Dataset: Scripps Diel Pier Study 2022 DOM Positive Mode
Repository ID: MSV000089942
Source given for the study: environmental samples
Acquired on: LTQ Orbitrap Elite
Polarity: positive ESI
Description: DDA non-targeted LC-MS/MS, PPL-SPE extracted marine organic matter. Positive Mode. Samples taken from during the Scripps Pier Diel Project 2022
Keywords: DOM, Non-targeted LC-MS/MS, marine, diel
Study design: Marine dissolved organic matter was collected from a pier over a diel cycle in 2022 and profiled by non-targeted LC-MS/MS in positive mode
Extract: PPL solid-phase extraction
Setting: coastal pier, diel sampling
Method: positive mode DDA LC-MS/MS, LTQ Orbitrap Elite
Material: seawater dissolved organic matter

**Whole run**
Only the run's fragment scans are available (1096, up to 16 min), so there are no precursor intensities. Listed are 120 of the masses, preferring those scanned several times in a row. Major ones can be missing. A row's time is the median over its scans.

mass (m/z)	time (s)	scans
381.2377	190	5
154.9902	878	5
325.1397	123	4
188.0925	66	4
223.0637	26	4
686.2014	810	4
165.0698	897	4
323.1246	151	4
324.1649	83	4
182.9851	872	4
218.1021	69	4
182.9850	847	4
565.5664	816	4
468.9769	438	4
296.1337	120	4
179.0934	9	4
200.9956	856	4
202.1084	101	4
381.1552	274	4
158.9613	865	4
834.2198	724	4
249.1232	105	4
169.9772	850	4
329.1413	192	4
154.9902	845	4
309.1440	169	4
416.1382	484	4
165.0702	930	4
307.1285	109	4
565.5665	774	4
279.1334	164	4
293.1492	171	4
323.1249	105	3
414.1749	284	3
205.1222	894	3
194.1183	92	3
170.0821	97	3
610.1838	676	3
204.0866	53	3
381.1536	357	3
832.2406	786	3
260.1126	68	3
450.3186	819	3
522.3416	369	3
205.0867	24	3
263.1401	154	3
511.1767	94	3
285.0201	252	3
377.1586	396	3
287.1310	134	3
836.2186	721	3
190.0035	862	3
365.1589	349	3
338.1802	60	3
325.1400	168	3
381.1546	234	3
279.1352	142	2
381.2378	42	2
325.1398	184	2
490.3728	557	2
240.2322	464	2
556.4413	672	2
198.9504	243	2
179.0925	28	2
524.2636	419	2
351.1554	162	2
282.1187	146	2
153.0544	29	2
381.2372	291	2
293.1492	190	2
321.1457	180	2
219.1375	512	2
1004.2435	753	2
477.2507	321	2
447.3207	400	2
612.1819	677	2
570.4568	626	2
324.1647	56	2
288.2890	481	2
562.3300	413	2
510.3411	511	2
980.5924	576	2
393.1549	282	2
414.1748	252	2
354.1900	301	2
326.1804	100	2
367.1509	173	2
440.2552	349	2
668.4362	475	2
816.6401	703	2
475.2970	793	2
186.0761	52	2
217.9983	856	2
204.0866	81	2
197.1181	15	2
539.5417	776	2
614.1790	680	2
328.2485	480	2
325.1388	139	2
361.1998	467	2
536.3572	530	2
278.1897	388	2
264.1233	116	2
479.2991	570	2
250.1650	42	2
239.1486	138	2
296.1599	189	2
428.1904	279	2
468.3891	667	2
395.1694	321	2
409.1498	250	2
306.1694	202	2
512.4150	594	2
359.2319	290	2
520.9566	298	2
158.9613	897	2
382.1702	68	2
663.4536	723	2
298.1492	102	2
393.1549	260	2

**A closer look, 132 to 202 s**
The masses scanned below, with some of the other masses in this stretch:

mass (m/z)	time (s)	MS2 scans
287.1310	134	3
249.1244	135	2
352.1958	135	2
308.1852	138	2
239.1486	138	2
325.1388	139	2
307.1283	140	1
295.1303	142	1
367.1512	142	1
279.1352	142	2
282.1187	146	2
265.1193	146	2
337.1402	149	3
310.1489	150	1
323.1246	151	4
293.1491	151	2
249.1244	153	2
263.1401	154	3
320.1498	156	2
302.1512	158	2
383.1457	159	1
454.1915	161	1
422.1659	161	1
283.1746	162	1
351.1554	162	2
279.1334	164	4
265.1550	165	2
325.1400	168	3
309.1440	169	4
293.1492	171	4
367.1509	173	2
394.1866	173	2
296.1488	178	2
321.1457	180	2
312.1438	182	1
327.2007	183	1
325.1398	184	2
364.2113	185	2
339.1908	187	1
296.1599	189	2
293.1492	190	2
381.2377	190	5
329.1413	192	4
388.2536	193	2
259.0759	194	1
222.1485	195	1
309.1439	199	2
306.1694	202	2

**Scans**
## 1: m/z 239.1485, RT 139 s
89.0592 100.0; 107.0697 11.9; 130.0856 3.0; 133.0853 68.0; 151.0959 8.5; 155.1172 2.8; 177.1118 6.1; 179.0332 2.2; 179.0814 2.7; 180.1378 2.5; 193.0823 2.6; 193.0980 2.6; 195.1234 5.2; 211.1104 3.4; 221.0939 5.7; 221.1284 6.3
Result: [M+H]+ of C10H22O6, probably pentaethylene glycol, OCCOCCOCCOCCOCCO.
Peak formulas, by exact mass:
- 177.1118: C8H17O4+ from *CCOCCOCCOCCO
- 151.0959: C6H15O4+ from *OCCOCCOCCO
- 133.0853: C6H13O3+ from *CCOCCOCCO
- 107.0697: C4H11O3+ from *OCCOCCO
- 89.0592: C4H9O2+ from *CCOCCO
Possible structures for C10H22O6 [M+H]+ (probability):
- pentaethylene glycol, OCCOCCOCCOCCOCCO: 82%
- not listed: 18%

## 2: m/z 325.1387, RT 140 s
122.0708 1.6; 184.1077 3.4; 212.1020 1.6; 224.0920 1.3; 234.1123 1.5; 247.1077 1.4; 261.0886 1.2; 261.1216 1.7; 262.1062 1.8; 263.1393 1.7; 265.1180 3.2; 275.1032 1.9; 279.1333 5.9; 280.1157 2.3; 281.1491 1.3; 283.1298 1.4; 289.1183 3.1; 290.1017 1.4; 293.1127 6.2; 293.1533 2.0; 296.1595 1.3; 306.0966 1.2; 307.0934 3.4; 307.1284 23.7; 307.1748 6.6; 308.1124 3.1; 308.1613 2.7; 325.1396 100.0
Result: Ion C15H21N2O6+, likely [M+H]+ of C15H20N2O6; structure open.
Peak formulas, by exact mass:
- 325.1396: precursor
- 308.1124: C15H18NO6+ (loss of NH3)
- 307.1284: C15H19N2O5+ (loss of H2O)
- 293.1127: C14H17N2O5+ (loss of CH4O)
- 290.1017: C15H16NO5+ (loss of H2O + NH3)
- 289.1183: C15H17N2O4+ (loss of 2 H2O)
- 281.1491: C14H21N2O4+ (loss of CO2)
- 280.1157: C14H18NO5+ (loss of CH3NO)
- 279.1333: C14H19N2O4+ (loss of CH2O2)
- 265.1180: C13H17N2O4+ (loss of C2H4O2)
- 262.1062: C14H16NO4+ (loss of CH5NO2)
- 261.1216: C14H17N2O3+ (loss of CH2O2 + H2O)
- 247.1077: C13H15N2O3+ (loss of C2H6O3)
- 234.1123: C13H16NO3+ (loss of C2H5NO3)

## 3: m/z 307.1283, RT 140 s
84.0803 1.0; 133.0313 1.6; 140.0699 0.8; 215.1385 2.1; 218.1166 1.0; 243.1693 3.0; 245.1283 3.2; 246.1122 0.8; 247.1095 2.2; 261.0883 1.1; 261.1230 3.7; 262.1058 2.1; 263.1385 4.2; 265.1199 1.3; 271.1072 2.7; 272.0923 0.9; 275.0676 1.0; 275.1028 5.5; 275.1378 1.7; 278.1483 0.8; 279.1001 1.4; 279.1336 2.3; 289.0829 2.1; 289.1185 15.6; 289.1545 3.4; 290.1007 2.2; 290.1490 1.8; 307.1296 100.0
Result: Appears at about the same time as scan 2, and together they fit one molecule, C15H20N2O6, as [M+H]+ there and [M+H-H2O]+ here. From this scan alone: Losses from the precursor: CO to 279.1336, 2 H2O to 271.1072, CO2 to 263.1385, CH2O2 to 261.1230. By mass alone: 140.0699 C7H10NO2+, 84.0803 C5H10N+.

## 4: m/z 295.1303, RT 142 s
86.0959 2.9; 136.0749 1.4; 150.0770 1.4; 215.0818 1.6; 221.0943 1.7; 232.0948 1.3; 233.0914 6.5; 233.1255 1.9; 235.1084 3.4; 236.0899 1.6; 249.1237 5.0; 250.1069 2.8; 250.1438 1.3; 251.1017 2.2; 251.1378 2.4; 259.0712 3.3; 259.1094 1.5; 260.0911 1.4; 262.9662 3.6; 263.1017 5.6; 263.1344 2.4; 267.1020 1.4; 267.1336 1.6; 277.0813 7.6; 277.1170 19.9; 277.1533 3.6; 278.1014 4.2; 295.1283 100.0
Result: Losses from the precursor: CH2O2 to 249.1237, C2H4O2 to 235.1084. By mass alone: 150.0770 C6H8N5+, 86.0959 C5H12N+.

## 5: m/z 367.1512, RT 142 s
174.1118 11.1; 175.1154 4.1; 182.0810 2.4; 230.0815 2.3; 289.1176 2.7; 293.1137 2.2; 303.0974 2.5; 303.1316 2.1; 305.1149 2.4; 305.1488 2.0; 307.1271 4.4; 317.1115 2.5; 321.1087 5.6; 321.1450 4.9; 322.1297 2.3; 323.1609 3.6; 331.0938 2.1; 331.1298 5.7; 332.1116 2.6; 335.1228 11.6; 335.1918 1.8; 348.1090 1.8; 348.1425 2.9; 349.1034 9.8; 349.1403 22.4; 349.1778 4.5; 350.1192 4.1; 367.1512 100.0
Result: Losses from the precursor: H2O to 349.1403, 2 H2O to 331.1298, CH2O2 to 321.1450, C2H6O to 321.1087. By mass alone: 174.1118 C8H16NO3+.

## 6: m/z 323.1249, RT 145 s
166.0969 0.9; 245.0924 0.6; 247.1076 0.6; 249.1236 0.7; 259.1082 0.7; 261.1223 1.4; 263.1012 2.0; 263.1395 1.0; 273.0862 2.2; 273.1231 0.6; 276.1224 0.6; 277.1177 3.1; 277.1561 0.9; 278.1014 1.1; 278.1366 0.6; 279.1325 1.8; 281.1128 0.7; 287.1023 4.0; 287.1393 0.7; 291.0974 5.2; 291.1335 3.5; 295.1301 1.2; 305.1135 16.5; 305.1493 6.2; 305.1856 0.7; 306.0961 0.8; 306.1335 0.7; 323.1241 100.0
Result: Composition C15H19N2O6+; not identified further.

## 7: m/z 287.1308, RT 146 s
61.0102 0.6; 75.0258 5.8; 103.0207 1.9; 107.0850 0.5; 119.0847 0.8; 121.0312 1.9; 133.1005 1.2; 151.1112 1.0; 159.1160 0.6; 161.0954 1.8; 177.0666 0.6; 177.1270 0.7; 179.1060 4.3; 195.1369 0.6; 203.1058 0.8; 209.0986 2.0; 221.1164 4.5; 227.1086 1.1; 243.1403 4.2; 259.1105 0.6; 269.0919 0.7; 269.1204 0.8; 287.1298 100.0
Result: Candidate ion formulas, none certain: C14H23O4S+, score 0.88. Assuming C14H23O4S+: fragments: 269.1204 C14H21O3S+, 243.1403 C13H23O2S+, 227.1086 C12H19O2S+, 221.1164 C13H17O3+, 209.0986 C12H17OS+, 203.1058 C13H15O2+, 195.1369 C12H19O2+, 179.1060 C11H15O2+, 177.1270 C12H17O+, 161.0954 C11H13O+, 159.1160 C12H15+, 151.1112 C10H15O+, 133.1005 C10H13+, 121.0312 C4H9O2S+, 119.0847 C9H11+, 107.0850 C8H11+, 103.0207 C4H7OS+, 75.0258 C3H7S+, 61.0102 C2H5S+. Losses from the precursor: H2O to 269.1204, CO2 to 243.1403, C2H4O2 to 227.1086.

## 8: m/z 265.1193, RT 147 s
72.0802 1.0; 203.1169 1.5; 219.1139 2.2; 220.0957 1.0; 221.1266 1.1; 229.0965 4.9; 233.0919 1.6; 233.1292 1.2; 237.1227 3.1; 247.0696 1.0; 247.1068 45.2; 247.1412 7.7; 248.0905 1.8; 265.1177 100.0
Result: Ion C13H17N2O4+, likely [M+H]+ of C13H16N2O4; structure open.
Peak formulas, by exact mass:
- 265.1177: precursor
- 248.0905: C13H14NO4+ (loss of NH3)
- 247.1068: C13H15N2O3+ (loss of H2O)
- 237.1227: C12H17N2O3+ (loss of CO)
- 229.0965: C13H13N2O2+ (loss of 2 H2O)

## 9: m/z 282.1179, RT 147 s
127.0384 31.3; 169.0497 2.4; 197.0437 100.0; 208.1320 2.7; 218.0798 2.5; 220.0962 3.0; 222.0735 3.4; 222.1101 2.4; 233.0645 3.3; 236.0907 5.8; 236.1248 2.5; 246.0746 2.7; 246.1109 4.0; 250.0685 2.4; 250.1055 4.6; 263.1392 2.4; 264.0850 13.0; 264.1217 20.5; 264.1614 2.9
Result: Ion C10H20NO8+, likely [M+NH4]+ of C10H16O8; structure open.
Peak formulas, by exact mass:
- 197.0437: C9H9O5+
- 127.0384: C6H7O3+

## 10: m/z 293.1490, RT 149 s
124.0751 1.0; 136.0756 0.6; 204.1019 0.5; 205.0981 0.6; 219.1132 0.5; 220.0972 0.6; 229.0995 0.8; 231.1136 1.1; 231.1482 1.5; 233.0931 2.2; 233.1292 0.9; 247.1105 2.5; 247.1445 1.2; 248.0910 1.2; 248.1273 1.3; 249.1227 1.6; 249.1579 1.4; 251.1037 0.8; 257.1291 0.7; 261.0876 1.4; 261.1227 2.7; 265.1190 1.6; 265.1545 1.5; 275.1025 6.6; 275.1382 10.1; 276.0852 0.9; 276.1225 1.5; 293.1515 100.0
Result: Losses from the precursor: NH3 to 276.1225, H2O to 275.1382, CO to 265.1545, CH4O to 261.1227. By mass alone: 136.0756 C8H10NO+, 124.0751 C7H10NO+.

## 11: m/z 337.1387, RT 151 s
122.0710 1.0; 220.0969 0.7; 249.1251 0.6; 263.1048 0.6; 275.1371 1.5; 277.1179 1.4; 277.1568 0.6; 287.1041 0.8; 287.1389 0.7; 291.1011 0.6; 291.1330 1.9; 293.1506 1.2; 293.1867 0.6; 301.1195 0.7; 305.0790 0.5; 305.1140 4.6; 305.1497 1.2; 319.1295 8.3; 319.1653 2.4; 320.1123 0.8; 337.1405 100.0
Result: Candidate ion formulas, none certain: C17H17N6O2+, score 0.17. Losses from the precursor: CH2O2 to 291.1330, C2H4O2 to 277.1179. By mass alone: 122.0710 C6H8N3+.

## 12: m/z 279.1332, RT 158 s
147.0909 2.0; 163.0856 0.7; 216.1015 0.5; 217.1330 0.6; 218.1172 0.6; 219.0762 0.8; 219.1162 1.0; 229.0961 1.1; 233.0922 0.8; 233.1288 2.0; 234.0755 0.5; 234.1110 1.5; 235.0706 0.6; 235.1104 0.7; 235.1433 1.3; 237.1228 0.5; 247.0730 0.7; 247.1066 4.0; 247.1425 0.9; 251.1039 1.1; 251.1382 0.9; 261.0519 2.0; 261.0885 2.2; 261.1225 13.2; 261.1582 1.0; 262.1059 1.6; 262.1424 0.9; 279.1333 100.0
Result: Composition C14H19N2O4+; not identified further.
Peak formulas, by exact mass:
- 279.1333: precursor
- 262.1059: C14H16NO4+ (loss of NH3)
- 261.1225: C14H17N2O3+ (loss of H2O)
- 251.1382: C13H19N2O3+ (loss of CO)
- 247.1066: C13H15N2O3+ (loss of CH4O)
- 237.1228: C12H17N2O3+ (loss of C2H2O)
- 235.1433: C13H19N2O2+ (loss of CO2)
- 235.0706: C11H11N2O4+ (loss of C3H8)
- 234.1110: C13H16NO3+ (loss of CH3NO)
- 234.0755: C12H12NO4+ (loss of C2H7N)
- 233.0922: C12H13N2O3+ (loss of C2H6O)
- 229.0961: C13H13N2O2+
- 219.0762: C11H11N2O3+ (loss of C3H8O)
- 218.1172: C13H16NO2+ (loss of CH3NO2)
- 217.1330: C13H17N2O+ (loss of CH2O3)
- 163.0856: C9H11N2O+ (loss of C5H8O3)
- 147.0909: C9H11N2+ (loss of C5H8O4)

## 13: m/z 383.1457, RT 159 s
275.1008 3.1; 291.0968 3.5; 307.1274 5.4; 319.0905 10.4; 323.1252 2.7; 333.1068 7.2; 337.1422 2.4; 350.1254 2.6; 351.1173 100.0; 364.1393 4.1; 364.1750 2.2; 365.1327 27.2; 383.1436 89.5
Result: Ion C17H23N2O8+, likely [M+H]+ of C17H22N2O8; structure open.
Peak formulas, by exact mass:
- 383.1436: precursor
- 365.1327: C17H21N2O7+ (loss of H2O)
- 351.1173: C16H19N2O7+ (loss of CH4O)
- 333.1068: C16H17N2O6+
- 319.0905: C15H15N2O6+
- 307.1274: C15H19N2O5+ (loss of C2H4O3)

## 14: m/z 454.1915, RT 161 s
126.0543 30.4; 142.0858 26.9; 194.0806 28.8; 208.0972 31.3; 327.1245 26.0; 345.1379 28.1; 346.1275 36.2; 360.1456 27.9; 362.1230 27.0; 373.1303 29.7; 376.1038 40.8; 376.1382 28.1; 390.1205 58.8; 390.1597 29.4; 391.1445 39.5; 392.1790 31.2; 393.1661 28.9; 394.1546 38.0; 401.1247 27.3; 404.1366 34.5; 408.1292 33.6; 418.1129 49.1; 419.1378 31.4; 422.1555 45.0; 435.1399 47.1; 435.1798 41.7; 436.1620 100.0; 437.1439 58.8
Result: By mass alone: 142.0858 C7H12NO2+, 126.0543 C6H8NO2+.

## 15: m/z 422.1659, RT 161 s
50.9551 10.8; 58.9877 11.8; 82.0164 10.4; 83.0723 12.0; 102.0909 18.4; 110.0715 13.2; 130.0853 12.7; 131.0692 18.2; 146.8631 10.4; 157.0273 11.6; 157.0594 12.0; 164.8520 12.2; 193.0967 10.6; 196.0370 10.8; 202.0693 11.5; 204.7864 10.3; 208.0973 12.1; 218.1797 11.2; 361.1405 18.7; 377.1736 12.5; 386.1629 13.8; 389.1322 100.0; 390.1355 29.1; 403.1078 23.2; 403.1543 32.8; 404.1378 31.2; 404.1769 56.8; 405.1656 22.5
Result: By mass alone: 157.0594 C6H9N2O3+, 102.0909 C5H12NO+.

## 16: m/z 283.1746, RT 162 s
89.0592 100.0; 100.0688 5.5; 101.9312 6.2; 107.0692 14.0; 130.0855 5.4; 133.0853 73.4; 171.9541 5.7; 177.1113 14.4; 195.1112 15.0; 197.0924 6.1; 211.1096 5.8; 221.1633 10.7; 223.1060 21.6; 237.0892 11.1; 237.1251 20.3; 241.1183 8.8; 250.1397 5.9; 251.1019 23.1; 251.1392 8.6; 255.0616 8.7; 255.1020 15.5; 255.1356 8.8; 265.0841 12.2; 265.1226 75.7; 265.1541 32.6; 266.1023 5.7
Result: By mass alone: 133.0853 C6H13O3+, 107.0692 C4H11O3+, 89.0592 C4H9O2+. Often a marker: 133.0853 (polyethylene glycol unit), 89.0592 (polyethylene glycol unit); isomers are possible.

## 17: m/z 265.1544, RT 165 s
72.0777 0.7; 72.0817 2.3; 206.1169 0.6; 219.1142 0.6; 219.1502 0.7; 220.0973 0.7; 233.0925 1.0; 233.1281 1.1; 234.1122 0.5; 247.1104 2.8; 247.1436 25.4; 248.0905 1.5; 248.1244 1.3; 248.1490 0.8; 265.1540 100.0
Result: Composition C14H21N2O3+; not identified further.
Peak formulas, by exact mass:
- 265.1540: precursor
- 247.1436: C14H19N2O2+ (loss of H2O)
- 233.1281: C13H17N2O2+ (loss of CH4O)
Possible structures for C14H20N2O3 [M+H]+ (probability):
- CC(C)C(NC(=O)CNCc1ccccc1)C(=O)O: 5%
- Phenylalanylvaline, CC(C)C(NC(=O)C(N)Cc1ccccc1)C(=O)O: 4%
- Valylphenylalanine, CC(C)C(N)C(=O)NC(Cc1ccccc1)C(=O)O: 4%
- not listed: 87%

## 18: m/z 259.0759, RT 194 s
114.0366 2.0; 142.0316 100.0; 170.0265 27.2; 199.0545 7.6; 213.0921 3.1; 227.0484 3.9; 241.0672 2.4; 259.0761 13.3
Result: Ion C10H15N2O4S+, likely [M+H]+ of C10H14N2O4S; structure open.
Peak formulas, by exact mass:
- 259.0761: precursor
- 170.0265: C7H8NO2S+ (loss of C3H7NO2)
- 142.0316: C6H8NOS+ (loss of C4H7NO3)

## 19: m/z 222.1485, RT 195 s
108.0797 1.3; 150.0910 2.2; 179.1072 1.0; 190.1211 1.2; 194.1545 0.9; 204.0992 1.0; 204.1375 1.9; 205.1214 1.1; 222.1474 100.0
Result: Composition C13H20NO2+; not identified further.
Peak formulas, by exact mass:
- 222.1474: precursor
- 205.1214: C13H17O2+ (loss of NH3)
- 204.1375: C13H18NO+ (loss of H2O)
- 190.1211: C12H16NO+ (loss of CH4O)
- 150.0910: C9H12NO+ (loss of C4H8O)
- 108.0797: C7H10N+ (loss of C6H10O2)

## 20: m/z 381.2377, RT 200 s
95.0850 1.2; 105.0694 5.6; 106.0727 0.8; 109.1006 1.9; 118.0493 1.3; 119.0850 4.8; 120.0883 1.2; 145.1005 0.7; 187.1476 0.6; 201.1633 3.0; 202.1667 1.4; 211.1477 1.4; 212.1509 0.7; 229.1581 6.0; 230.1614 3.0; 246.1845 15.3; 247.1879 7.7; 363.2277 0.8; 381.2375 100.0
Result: By mass alone: 119.0850 C9H11+, 118.0493 C4H8NO3+, 109.1006 C8H13+, 105.0694 C8H9+, 95.0850 C7H11+.

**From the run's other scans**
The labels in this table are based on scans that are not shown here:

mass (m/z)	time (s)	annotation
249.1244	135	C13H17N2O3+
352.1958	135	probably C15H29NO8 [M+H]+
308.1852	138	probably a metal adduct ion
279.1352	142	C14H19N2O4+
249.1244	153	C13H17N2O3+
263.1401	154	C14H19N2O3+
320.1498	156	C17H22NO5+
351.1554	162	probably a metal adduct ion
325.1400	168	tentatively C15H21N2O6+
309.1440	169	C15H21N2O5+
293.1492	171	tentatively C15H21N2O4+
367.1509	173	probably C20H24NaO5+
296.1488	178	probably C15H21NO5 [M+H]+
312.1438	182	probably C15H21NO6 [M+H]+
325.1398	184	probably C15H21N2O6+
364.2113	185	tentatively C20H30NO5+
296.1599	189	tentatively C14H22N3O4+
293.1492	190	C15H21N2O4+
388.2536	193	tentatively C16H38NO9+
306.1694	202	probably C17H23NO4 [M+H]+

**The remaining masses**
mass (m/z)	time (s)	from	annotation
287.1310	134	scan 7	unknown
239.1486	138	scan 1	likely pentaethylene glycol, C10H22O6 [M+H]+, usually a lab contaminant
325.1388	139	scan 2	probably C15H20N2O6 [M+H]+
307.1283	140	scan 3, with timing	probably [M+H-H2O]+ of the molecule that gives 325.1388 (C15H20N2O6)
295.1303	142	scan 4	unknown
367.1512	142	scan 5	unknown
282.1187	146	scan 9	probably C10H16O8 [M+NH4]+
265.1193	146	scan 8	probably C13H16N2O4 [M+H]+
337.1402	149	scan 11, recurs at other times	unknown (perhaps background, or a peak's tail)
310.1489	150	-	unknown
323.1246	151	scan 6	probably C15H19N2O6+
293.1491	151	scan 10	unknown
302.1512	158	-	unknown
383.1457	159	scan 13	probably C17H22N2O8 [M+H]+
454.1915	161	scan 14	unknown
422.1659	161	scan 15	unknown
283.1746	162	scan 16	unknown
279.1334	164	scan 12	C14H19N2O4+
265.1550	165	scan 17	C14H21N2O3+
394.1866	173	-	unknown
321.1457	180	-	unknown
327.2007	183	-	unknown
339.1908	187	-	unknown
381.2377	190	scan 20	unknown
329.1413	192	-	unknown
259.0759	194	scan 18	probably C10H14N2O4S [M+H]+
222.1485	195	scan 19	C13H20NO2+
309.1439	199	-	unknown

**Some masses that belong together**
- At 139 s, 2 masses probably come from one molecule, C15H20N2O6: 325.1388 [M+H]+ and 307.1283 [M+H-H2O]+.